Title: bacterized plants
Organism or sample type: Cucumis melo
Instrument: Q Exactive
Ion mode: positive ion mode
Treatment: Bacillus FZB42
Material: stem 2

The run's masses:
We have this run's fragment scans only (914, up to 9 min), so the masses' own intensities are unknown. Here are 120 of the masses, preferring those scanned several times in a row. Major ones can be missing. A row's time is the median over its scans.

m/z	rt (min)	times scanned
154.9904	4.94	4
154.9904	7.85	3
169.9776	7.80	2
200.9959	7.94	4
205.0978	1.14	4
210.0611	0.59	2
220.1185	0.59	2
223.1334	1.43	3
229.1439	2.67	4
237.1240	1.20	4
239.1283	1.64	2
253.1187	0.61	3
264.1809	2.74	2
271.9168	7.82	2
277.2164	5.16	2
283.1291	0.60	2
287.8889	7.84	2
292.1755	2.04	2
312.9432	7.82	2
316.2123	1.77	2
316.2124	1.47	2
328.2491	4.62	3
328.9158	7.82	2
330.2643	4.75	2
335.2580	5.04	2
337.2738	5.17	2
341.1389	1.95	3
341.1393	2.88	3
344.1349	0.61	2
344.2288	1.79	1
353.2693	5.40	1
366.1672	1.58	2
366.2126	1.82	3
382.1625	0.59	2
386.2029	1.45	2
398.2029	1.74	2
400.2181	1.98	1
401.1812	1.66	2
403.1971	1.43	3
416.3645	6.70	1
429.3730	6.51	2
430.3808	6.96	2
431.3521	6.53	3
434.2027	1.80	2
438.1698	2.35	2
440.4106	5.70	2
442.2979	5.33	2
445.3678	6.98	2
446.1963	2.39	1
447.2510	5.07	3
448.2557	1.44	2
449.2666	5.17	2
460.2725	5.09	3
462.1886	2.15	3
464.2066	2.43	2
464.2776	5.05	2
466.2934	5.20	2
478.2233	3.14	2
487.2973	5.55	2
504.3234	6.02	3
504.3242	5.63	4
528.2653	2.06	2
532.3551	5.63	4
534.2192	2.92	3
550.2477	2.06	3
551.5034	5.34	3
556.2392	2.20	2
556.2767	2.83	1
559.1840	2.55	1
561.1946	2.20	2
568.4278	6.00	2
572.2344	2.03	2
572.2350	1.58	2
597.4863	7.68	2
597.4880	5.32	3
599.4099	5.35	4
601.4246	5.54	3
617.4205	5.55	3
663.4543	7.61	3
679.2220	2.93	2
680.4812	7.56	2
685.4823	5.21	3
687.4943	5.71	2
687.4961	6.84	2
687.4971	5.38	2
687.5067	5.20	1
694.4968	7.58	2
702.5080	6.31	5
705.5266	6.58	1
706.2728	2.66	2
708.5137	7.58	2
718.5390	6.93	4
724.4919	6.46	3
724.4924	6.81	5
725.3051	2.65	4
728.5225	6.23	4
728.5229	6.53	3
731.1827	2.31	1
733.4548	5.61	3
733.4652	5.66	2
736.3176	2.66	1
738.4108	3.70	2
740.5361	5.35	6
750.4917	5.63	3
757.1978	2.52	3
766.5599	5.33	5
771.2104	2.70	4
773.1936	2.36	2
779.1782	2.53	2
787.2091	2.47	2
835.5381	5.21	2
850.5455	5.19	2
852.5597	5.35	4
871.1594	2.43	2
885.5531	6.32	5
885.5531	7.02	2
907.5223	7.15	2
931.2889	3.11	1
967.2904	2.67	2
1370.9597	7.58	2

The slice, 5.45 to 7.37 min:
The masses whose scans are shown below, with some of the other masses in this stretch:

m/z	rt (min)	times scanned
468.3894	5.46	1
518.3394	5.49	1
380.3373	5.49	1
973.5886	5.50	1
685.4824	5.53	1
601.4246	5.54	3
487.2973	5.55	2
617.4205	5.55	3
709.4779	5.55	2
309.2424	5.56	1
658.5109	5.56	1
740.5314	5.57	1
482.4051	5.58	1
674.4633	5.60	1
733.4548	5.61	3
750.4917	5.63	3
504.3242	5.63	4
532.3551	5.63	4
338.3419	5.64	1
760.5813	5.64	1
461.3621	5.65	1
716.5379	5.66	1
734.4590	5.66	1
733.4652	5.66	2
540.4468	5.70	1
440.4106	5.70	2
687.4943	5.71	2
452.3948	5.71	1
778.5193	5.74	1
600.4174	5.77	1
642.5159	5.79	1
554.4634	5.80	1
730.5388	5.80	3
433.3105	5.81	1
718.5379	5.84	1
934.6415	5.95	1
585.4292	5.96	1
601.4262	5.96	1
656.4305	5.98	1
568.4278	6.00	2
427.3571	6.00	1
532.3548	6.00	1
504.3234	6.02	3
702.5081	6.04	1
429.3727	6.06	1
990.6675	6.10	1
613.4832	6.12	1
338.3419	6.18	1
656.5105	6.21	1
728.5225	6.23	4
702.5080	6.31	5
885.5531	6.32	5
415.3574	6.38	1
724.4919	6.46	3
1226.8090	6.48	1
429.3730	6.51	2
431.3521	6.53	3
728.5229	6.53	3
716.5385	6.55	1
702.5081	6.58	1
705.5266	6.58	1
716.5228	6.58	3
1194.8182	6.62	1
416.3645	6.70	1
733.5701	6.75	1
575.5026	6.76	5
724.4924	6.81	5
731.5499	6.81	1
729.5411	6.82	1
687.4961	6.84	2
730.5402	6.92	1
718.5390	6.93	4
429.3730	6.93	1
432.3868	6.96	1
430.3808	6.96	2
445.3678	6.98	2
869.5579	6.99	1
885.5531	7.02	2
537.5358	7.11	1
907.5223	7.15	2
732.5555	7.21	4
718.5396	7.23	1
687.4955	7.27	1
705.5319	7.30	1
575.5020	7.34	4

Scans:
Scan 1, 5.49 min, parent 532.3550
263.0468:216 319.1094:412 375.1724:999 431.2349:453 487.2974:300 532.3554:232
Losses from the precursor: C2H7N to 487.2974. Formula candidates: C31H51NO4P+, score 0.30.

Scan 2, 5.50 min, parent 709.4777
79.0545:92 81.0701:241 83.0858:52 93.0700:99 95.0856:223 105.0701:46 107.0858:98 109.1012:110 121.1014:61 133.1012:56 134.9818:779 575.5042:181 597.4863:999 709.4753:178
Ion C38H71NaO8P+, likely [M+Na]+ of C38H71O8P; structure open. Class: Glycerophospholipids.
Peak formulas, by exact mass: 709.4753 precursor; 134.9818 CH5NaO4P+; 133.1012 C10H13+; 121.1014 C9H13+; 109.1012 C8H13+; 107.0858 C8H11+; 105.0701 C8H9+; 95.0856 C7H11+; 93.0700 C7H9+; 83.0858 C6H11+; 81.0701 C6H9+; 79.0545 C6H7+

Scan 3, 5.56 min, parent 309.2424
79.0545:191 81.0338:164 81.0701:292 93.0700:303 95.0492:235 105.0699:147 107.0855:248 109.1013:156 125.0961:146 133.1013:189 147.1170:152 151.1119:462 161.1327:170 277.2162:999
Probably FA 18:3;O methyl ester, C19H32O3, as [M+H]+.
Peak formulas, by exact mass: 277.2162 C18H29O2+; 161.1327 C12H17+; 151.1119 C10H15O+; 147.1170 C11H15+; 133.1013 C10H13+; 125.0961 C8H13O+; 109.1013 C8H13+; 107.0855 C8H11+; 105.0699 C8H9+; 95.0492 C6H7O+; 93.0700 C7H9+; 81.0701 C6H9+; 81.0338 C5H5O+; 79.0545 C6H7+

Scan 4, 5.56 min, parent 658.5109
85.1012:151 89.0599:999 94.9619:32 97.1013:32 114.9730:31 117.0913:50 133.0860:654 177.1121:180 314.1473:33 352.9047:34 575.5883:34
Ion C33H72NO11+, likely [M+NH4]+ of C33H68O11; structure open.
Peak formulas, by exact mass: 177.1121 C8H17O4+; 133.0860 C6H13O3+; 117.0913 C6H13O2+; 89.0599 C4H9O2+; 85.1012 C6H13+
Ranked candidates for C33H68O11 [M+NH4]+: C13-Alcohol-10-ethoxylate, CCCCCCCCCCCCCOCCOCCOCCOCCOCCOCCOCCOCCOCCOCCO (0.23); CCCCCCCCCCCC(C)OCCOCCOCCOCCOCCOCCOCCOCCOCCOCCO (0.20); CC(C)CCCCCCCCCCOCCOCCOCCOCCOCCOCCOCCOCCOCCOCCO (0.05); not listed (0.52)

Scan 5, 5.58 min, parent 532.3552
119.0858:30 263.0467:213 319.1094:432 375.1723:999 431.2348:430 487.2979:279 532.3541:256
Losses from the precursor: C2H7N to 487.2979. Formula candidates: C31H51NO4P+, score 0.41.

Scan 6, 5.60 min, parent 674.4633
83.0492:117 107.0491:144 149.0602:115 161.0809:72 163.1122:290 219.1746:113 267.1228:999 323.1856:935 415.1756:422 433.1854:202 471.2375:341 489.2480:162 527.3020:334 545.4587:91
Likely CC(C)(C)c1cc(CCC(=O)OCC(CO)(CO)COC(=O)CCc2cc(C(C)(C)C)c(O)c(C(C)(C)C)c2)cc(C(C)(C)C)c1O (C39H60O8, [M+NH4]+).
Peak formulas, by exact mass: 545.4587 C35H61O4+; 489.2480 C27H37O8+; 433.1854 C23H29O8+; 323.1856 C18H27O5+; 267.1228 C14H19O5+; 219.1746 C15H23O+; 163.1122 C11H15O+; 161.0809 C7H13O4+; 149.0602 C9H9O2+; 107.0491 C7H7O+ hydroxybenzyl; 83.0492 C5H7O+
Ranked candidates for C39H60O8 [M+NH4]+: CC(C)(C)c1cc(CCC(=O)OCC(CO)(CO)COC(=O)CCc2cc(C(C)(C)C)c(O)c(C(C)(C)C)c2)cc(C(C)(C)C)c1O (0.77); not listed (0.23)

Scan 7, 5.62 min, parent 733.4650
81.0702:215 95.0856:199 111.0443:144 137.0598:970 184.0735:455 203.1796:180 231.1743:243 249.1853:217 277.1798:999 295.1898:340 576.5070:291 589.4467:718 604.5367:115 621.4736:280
Small ions: 111.0443 C6H7O2+, 95.0856 C7H11+, 81.0702 C6H9+. Formula candidates: C40H65N2O10+, score 0.11.

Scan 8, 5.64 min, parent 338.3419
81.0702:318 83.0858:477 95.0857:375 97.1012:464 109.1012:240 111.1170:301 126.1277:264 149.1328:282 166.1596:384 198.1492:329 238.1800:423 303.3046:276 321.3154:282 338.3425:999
Ion C22H44NO+, likely [M+H]+ of C22H43NO; structure open. This scan alone may not settle the call.
Peak formulas, by exact mass: 338.3425 precursor; 321.3154 C22H41O+; 303.3046 C22H39+; 166.1596 C11H20N+; 149.1328 C11H17+; 126.1277 C8H16N+; 111.1170 C8H15+; 109.1012 C8H13+; 97.1012 C7H13+; 95.0857 C7H11+; 83.0858 C6H11+; 81.0702 C6H9+

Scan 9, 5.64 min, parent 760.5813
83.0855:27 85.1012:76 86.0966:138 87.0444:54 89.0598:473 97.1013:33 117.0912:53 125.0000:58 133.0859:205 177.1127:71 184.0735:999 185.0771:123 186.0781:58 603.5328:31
Small ions: 133.0859 C6H13O3+, 117.0912 C6H13O2+, 89.0598 C4H9O2+, 87.0444 C4H7O2+, 86.0966 C5H12N+, 85.1012 C6H13+. Commonly read as 133.0859 (polyethylene glycol unit), 89.0598 (polyethylene glycol unit), though other structures fit.

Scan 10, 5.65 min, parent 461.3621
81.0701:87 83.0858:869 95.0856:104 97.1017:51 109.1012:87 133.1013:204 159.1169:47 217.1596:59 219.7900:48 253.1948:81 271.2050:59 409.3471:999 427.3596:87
The ion is C29H49O4+. Class: Steroids and steroid derivatives.
Peak formulas, by exact mass: 271.2050 C19H27O+; 253.1948 C19H25+; 217.1596 C15H21O+; 159.1169 C12H15+; 133.1013 C10H13+; 109.1012 C8H13+; 97.1017 C7H13+; 95.0856 C7H11+; 83.0858 C6H11+; 81.0701 C6H9+

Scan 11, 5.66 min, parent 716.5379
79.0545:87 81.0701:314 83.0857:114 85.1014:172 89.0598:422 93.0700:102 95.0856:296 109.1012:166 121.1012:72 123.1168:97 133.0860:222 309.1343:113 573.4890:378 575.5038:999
Small ions: 133.0860 C6H13O3+, 123.1168 C9H15+, 121.1012 C9H13+, 109.1012 C8H13+, 95.0856 C7H11+, 93.0700 C7H9+, 89.0598 C4H9O2+, 85.1014 C6H13+, 83.0857 C6H11+, 81.0701 C6H9+, 79.0545 C6H7+. Commonly read as 133.0860 (polyethylene glycol unit), 89.0598 (polyethylene glycol unit), though other structures fit.

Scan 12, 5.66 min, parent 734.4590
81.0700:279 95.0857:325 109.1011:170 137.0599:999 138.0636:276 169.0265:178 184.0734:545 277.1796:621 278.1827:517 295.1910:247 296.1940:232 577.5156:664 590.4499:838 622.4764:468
Small ions: 109.1011 C8H13+, 95.0857 C7H11+, 81.0700 C6H9+.

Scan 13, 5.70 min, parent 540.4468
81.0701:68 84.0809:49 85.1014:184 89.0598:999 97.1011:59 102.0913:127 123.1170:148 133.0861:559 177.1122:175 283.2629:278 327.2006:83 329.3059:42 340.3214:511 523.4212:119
Tentatively CCCCCCCCCCCCCCOCCOCCOCCOCCOCCOCCOCCO or a related isomer (C28H58O8, [M+NH4]+).
Peak formulas, by exact mass: 523.4212 C28H59O8+; 327.2006 C14H31O8+; 283.2629 C18H35O2+; 123.1170 C9H15+; 97.1011 C7H13+; 85.1014 C6H13+; 81.0701 C6H9+

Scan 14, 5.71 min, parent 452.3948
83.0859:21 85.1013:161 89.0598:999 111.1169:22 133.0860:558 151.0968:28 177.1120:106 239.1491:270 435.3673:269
Likely CCCCCCCCCCCCCCOCCOCCOCCOCCOCCO or a close isomer (C24H50O6, [M+NH4]+).
Peak formulas, by exact mass: 435.3673 C24H51O6+; 239.1491 C10H23O6+; 85.1013 C6H13+

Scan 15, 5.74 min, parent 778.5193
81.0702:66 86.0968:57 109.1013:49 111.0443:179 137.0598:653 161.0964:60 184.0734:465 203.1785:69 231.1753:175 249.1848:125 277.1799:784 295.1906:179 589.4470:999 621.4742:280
Small ions: 111.0443 C6H7O2+, 86.0968 C5H12N+, 81.0702 C6H9+.

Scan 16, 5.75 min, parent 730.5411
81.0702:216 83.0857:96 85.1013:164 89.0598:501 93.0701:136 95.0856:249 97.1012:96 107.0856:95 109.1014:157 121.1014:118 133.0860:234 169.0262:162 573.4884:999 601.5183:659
Ion formula probably C40H77NO8P+. This scan alone may not settle the call.
Peak formulas, by exact mass: 601.5183 C39H69O4+; 573.4884 C37H65O4+; 169.0262 C4H10O5P+; 121.1014 C9H13+; 109.1014 C8H13+; 107.0856 C8H11+; 97.1012 C7H13+; 95.0856 C7H11+; 93.0701 C7H9+; 85.1013 C6H13+; 83.0857 C6H11+; 81.0702 C6H9+

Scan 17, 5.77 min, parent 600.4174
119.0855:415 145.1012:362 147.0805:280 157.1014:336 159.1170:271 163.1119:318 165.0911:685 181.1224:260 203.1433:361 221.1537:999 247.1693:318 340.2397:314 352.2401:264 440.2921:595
Small ions: 163.1119 C11H15O+, 159.1170 C12H15+, 157.1014 C12H13+, 145.1012 C11H13+, 119.0855 C9H11+. Formula candidates: C36H59NO4P+, score 0.16.

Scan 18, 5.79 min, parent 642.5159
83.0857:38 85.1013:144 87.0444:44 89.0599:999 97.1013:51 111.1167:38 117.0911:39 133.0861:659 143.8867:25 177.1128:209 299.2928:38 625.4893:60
Tentatively CCCCCCCCCCCCCCCOCCOCCOCCOCCOCCOCCOCCOCCOCCO or a related isomer (C33H68O10, [M+NH4]+).
Peak formulas, by exact mass: 625.4893 C33H69O10+; 177.1128 C8H17O4+; 133.0861 C6H13O3+; 97.1013 C7H13+; 89.0599 C4H9O2+; 87.0444 C4H7O2+; 85.1013 C6H13+

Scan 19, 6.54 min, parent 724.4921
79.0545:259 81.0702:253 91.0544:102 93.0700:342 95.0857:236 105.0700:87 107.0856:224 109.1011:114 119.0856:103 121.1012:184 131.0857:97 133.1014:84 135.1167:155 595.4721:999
Ion formula probably C40H71NO8P+.
Peak formulas, by exact mass: 135.1167 C10H15+; 133.1014 C10H13+; 131.0857 C10H11+; 121.1012 C9H13+; 119.0856 C9H11+; 109.1011 C8H13+; 107.0856 C8H11+; 105.0700 C8H9+; 95.0857 C7H11+; 93.0700 C7H9+; 91.0544 C7H7+; 81.0702 C6H9+; 79.0545 C6H7+

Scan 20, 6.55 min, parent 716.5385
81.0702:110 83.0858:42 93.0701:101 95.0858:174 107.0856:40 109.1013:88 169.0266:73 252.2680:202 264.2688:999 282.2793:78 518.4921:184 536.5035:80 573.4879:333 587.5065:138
Small ions: 109.1013 C8H13+, 95.0858 C7H11+, 93.0701 C7H9+, 81.0702 C6H9+. Formula candidates: C43H75NO5P+, score 0.38.

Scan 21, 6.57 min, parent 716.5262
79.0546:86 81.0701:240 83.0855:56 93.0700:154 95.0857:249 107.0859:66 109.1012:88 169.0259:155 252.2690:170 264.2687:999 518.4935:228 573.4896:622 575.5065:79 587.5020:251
The ion is C39H75NO8P+. This scan alone may not settle the call.
Peak formulas, by exact mass: 587.5020 C38H67O4+; 575.5065 C37H67O4+; 573.4896 C37H65O4+; 518.4935 C34H64NO2+; 264.2687 C18H34N+; 252.2690 C17H34N+; 169.0259 C4H10O5P+; 109.1012 C8H13+; 107.0859 C8H11+; 95.0857 C7H11+; 93.0700 C7H9+; 83.0855 C6H11+; 81.0701 C6H9+; 79.0546 C6H7+

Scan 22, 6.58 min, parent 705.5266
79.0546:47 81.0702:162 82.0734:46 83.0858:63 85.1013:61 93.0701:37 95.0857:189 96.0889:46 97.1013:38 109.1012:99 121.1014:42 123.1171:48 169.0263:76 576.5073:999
The ion is C38H75NO8P+. What was isolated is the M+1 isotope of that ion.

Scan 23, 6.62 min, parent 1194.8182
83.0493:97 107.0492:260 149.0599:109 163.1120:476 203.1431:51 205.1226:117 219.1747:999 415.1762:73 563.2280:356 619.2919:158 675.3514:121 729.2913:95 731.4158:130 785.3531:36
Likely Antioxidant 1010, CC(C)(C)c1cc(CCC(=O)OCC(COC(=O)CCc2cc(C(C)(C)C)c(O)c(C(C)(C)C)c2)(COC(=O)CCc2cc(C(C)(C)C)c(O)c(C(C)(C)C)c2)COC(=O)CCc2cc(C(C)(C)C)c(O)c(C(C)(C)C)c2)cc(C(C)(C)C)c1O (C73H108O12, [M+NH4]+).
Peak formulas, by exact mass: 731.4158 C44H59O9+; 729.2913 C41H45O12+; 675.3514 C40H51O9+; 415.1762 C23H27O7+; 219.1747 C15H23O+; 205.1226 C13H17O2+; 203.1431 C14H19O+; 163.1120 C11H15O+; 149.0599 C9H9O2+; 107.0492 C7H7O+ hydroxybenzyl; 83.0493 C5H7O+
Ranked candidates for C73H108O12 [M+NH4]+: Antioxidant 1010, CC(C)(C)c1cc(CCC(=O)OCC(COC(=O)CCc2cc(C(C)(C)C)c(O)c(C(C)(C)C)c2)(COC(=O)CCc2cc(C(C)(C)C)c(O)c(C(C)(C)C)c2)COC(=O)CCc2cc(C(C)(C)C)c(O)c(C(C)(C)C)c2)cc(C(C)(C)C)c1O (0.85); not listed (0.15)

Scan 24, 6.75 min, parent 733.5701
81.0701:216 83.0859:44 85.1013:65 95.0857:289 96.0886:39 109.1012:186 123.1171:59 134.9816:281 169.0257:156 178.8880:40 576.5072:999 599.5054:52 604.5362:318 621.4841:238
Small ions: 123.1171 C9H15+, 109.1012 C8H13+, 95.0857 C7H11+, 85.1013 C6H13+, 81.0701 C6H9+.

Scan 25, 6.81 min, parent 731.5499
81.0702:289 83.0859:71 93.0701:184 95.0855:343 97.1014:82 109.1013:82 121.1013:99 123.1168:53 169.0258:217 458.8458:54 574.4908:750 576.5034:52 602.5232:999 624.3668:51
Small ions: 123.1168 C9H15+, 121.1013 C9H13+, 109.1013 C8H13+, 97.1014 C7H13+, 95.0855 C7H11+, 93.0701 C7H9+, 83.0859 C6H11+, 81.0702 C6H9+.

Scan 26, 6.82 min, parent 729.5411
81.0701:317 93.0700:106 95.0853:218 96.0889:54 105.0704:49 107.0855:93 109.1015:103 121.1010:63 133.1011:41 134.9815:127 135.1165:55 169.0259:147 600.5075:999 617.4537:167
Small ions: 135.1165 C10H15+, 121.1010 C9H13+, 109.1015 C8H13+, 107.0855 C8H11+, 95.0853 C7H11+, 93.0700 C7H9+, 81.0701 C6H9+. Formula candidates: C39H79NaO8P+, score 0.13.

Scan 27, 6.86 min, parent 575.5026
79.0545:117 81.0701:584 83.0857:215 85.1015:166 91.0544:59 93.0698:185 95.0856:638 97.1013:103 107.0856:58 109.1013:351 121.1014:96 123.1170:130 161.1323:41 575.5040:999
Ion formula probably C37H67O4+. The call may need more than this one scan.
Peak formulas, by exact mass: 575.5040 precursor; 161.1323 C12H17+; 123.1170 C9H15+; 121.1014 C9H13+; 109.1013 C8H13+; 107.0856 C8H11+; 97.1013 C7H13+; 95.0856 C7H11+; 93.0698 C7H9+; 91.0544 C7H7+; 85.1015 C6H13+; 83.0857 C6H11+; 81.0701 C6H9+; 79.0545 C6H7+

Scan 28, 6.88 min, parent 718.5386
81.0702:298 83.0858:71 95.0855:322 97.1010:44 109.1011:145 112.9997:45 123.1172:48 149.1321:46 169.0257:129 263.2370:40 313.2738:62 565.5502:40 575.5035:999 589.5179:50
Tentatively 1-palmitoyl-2-linoleoyl-glycero-3-phosphoethanol, CCCCCC=CCC=CCCCCCCCC(=O)OC(COC(=O)CCCCCCCCCCCCCCC)COP(=O)(O)OCC or a related isomer (C39H73O8P, [M+NH4]+). Class: Glycerophospholipids.
Peak formulas, by exact mass: 589.5179 C38H69O4+; 575.5035 C37H67O4+; 313.2738 C19H37O3+; 169.0257 C4H10O5P+; 149.1321 C11H17+; 123.1172 C9H15+; 112.9997 CH6O4P+; 109.1011 C8H13+; 97.1010 C7H13+; 95.0855 C7H11+; 83.0858 C6H11+; 81.0702 C6H9+

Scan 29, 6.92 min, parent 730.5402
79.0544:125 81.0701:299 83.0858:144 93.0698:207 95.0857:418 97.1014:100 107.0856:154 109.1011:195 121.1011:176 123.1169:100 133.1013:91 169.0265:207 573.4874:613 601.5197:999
Ion formula probably C40H77NO8P+.
Peak formulas, by exact mass: 601.5197 C39H69O4+; 573.4874 C37H65O4+; 169.0265 C4H10O5P+; 133.1013 C10H13+; 123.1169 C9H15+; 121.1011 C9H13+; 109.1011 C8H13+; 107.0856 C8H11+; 97.1014 C7H13+; 95.0857 C7H11+; 93.0698 C7H9+; 83.0858 C6H11+; 81.0701 C6H9+; 79.0544 C6H7+

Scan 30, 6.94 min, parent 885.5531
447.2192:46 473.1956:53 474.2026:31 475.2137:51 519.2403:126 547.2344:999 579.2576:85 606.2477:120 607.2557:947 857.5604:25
Tentatively Pheophytin-b, C=Cc1c(C)c2cc3nc(c4c5[nH]c(cc6nc(cc1[nH]2)C(C=O)=C6CC)c(C)c5C(=O)C4C(=O)OC)C(CCC(=O)OCC=C(C)CCCC(C)CCCC(C)CCCC(C)C)C3C or a related isomer (C55H72N4O6, [M+H]+).
Peak formulas, by exact mass: 607.2557 C35H35N4O6+; 606.2477 C35H34N4O6+•; 547.2344 C33H31N4O4+; 519.2403 C32H31N4O3+

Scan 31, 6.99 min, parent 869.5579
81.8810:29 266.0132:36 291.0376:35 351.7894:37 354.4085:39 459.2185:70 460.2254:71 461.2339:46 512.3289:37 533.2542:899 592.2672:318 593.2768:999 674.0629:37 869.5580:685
Ion formula probably C55H73N4O5+.
Peak formulas, by exact mass: 869.5580 precursor; 593.2768 C35H37N4O5+; 592.2672 C35H36N4O5+•; 533.2542 C33H33N4O3+
Ranked candidates for C55H72N4O5 [M+H]+: C=Cc1c(C)c2cc3nc(c4c5[nH]c(cc6nc(cc1[nH]2)C(C)=C6CC)c(C)c5C(=O)C4C(=O)OC)C(CCC(=O)OCC=C(C)CCC=C(C)CCCC(C)CCCC(C)C)C3C (in silico) (0.13); not listed (0.87)

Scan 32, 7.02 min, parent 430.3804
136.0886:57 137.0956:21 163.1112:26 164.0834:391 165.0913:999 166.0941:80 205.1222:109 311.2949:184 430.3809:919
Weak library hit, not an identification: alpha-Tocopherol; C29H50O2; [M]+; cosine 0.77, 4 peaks.

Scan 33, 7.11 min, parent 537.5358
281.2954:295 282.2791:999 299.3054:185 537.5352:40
Likely N-[2-(hexadecanoylamino)ethyl]hexadecanamide, CCCCCCCCCCCCCCCC(=O)NCCNC(=O)CCCCCCCCCCCCCCC or a close isomer (C34H68N2O2, [M+H]+).
Peak formulas, by exact mass: 537.5352 precursor; 299.3054 C18H39N2O+; 282.2791 C18H36NO+; 281.2954 C18H37N2+

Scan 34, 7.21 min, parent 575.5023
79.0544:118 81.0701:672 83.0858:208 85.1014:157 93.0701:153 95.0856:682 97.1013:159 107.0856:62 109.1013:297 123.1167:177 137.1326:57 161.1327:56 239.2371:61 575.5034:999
Small ions: 161.1327 C12H17+, 137.1326 C10H17+, 123.1167 C9H15+, 109.1013 C8H13+, 107.0856 C8H11+, 97.1013 C7H13+, 95.0856 C7H11+, 93.0701 C7H9+, 85.1014 C6H13+, 83.0858 C6H11+, 81.0701 C6H9+, 79.0544 C6H7+. Formula candidates: C37H67O4+, score 0.46.

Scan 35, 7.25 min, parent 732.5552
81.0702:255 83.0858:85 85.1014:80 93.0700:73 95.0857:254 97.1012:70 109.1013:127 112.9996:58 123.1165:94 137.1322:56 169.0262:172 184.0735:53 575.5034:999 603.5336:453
Ion C40H79NO8P+, likely [M+NH4]+ of C40H75O8P; structure open. Class: Glycerophospholipids.
Peak formulas, by exact mass: 603.5336 C39H71O4+; 575.5034 C37H67O4+; 184.0735 C5H15NO4P+; 169.0262 C4H10O5P+; 137.1322 C10H17+; 123.1165 C9H15+; 112.9996 CH6O4P+; 109.1013 C8H13+; 97.1012 C7H13+; 95.0857 C7H11+; 93.0700 C7H9+; 85.1014 C6H13+; 83.0858 C6H11+; 81.0702 C6H9+

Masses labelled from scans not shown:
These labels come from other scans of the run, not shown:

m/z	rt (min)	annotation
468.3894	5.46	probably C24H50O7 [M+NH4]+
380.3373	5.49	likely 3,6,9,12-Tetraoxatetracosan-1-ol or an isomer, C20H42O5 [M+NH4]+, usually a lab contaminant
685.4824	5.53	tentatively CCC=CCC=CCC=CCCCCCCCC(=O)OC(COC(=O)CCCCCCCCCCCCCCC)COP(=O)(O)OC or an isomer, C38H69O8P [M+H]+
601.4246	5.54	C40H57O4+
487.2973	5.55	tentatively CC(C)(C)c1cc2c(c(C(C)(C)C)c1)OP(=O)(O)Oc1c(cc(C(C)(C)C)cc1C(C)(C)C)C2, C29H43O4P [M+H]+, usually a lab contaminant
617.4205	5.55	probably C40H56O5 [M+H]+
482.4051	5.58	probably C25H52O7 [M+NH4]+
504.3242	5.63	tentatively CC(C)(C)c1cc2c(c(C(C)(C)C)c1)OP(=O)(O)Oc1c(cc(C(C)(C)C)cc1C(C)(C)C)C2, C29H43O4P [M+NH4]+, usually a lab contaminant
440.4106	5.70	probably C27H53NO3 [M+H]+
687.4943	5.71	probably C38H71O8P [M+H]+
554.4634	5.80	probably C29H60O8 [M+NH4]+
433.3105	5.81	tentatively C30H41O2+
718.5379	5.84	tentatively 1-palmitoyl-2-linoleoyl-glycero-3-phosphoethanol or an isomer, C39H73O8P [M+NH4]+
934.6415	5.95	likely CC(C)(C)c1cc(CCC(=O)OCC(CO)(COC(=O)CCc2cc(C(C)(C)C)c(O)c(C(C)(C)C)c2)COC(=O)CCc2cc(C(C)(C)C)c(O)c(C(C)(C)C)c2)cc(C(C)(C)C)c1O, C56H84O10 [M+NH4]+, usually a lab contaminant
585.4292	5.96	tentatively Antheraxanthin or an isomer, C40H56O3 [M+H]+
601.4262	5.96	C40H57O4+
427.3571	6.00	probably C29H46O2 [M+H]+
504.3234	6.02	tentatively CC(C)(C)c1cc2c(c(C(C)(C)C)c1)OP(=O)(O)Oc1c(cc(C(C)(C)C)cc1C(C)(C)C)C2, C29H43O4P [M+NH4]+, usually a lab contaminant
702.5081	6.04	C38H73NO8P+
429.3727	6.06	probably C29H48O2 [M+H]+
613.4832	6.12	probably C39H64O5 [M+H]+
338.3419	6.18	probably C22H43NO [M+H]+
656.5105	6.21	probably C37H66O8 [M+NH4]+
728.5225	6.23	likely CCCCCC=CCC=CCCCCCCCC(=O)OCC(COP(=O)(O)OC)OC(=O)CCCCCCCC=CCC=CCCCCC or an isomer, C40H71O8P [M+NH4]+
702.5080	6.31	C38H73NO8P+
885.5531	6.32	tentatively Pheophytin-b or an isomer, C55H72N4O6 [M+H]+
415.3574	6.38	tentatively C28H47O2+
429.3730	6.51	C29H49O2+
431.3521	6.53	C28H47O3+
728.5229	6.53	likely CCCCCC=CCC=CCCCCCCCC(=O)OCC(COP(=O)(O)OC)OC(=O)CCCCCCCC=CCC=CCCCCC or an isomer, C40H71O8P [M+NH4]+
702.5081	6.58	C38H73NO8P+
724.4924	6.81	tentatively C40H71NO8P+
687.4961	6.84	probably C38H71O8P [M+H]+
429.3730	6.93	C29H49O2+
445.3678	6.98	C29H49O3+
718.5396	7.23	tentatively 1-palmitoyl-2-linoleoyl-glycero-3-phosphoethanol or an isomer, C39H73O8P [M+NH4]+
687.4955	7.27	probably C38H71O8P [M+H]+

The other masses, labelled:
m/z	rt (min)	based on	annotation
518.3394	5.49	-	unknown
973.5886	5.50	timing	probably [2M+H]+ of the molecule that gives 487.2973 (C29H43O4P), usually a lab contaminant
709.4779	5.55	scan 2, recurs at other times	probably C38H71O8P [M+Na]+ (perhaps background, or a peak's tail)
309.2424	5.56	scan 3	likely FA 18:3;O methyl ester, C19H32O3 [M+H]+
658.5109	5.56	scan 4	probably C33H68O11 [M+NH4]+
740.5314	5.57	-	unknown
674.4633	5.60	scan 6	likely CC(C)(C)c1cc(CCC(=O)OCC(CO)(CO)COC(=O)CCc2cc(C(C)(C)C)c(O)c(C(C)(C)C)c2)cc(C(C)(C)C)c1O, C39H60O8 [M+NH4]+, usually a lab contaminant
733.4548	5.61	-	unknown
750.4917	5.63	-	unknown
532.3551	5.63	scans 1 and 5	unknown
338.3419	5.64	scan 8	probably C22H43NO [M+H]+
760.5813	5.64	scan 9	unknown
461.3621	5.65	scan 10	C29H49O4+
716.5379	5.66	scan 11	unknown
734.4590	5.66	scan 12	unknown
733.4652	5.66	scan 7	unknown
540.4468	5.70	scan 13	tentatively CCCCCCCCCCCCCCOCCOCCOCCOCCOCCOCCOCCO or an isomer, C28H58O8 [M+NH4]+, usually a lab contaminant
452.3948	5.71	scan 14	likely CCCCCCCCCCCCCCOCCOCCOCCOCCOCCO or an isomer, C24H50O6 [M+NH4]+, usually a lab contaminant
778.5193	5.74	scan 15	unknown
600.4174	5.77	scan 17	unknown
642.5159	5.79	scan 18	tentatively CCCCCCCCCCCCCCCOCCOCCOCCOCCOCCOCCOCCOCCOCCO or an isomer, C33H68O10 [M+NH4]+, usually a lab contaminant
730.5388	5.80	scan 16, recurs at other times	tentatively C40H77NO8P+ (perhaps background, or a peak's tail)
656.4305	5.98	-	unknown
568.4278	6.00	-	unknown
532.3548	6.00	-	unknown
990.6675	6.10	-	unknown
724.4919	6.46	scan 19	tentatively C40H71NO8P+
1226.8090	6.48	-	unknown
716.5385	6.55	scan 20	unknown
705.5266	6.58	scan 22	perhaps an isotope peak of C38H75NO8P+
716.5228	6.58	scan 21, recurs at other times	probably C39H75NO8P+ (perhaps background, or a peak's tail)
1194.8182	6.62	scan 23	likely Antioxidant 1010, C73H108O12 [M+NH4]+, usually a lab contaminant
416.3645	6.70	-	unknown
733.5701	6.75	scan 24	unknown
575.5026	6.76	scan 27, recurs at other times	tentatively C37H67O4+ (perhaps background, or a peak's tail)
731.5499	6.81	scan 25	unknown
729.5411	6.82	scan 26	unknown
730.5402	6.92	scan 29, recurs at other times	tentatively C40H77NO8P+ (perhaps background, or a peak's tail)
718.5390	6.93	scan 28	tentatively 1-palmitoyl-2-linoleoyl-glycero-3-phosphoethanol or an isomer, C39H73O8P [M+NH4]+
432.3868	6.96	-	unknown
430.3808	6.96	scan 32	unknown
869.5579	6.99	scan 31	tentatively C55H73N4O5+
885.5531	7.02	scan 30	tentatively Pheophytin-b or an isomer, C55H72N4O6 [M+H]+
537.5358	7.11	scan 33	likely N-[2-(hexadecanoylamino)ethyl]hexadecanamide or an isomer, C34H68N2O2 [M+H]+, usually a lab contaminant
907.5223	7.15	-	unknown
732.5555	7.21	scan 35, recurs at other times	probably C40H75O8P [M+NH4]+ (perhaps background, or a peak's tail)
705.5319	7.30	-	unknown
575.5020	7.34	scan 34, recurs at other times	unknown (perhaps background, or a peak's tail)

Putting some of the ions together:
- At 5.55 min, 2 masses probably come from one molecule, tentatively CC(C)(C)c1cc2c(c(C(C)(C)C)c1)OP(=O)(O)Oc1c(cc(C(C)(C)C)cc1C(C)(C)C)C2 (C29H43O4P), usually a lab contaminant: 487.2973 [M+H]+ and 973.5886 [2M+H]+.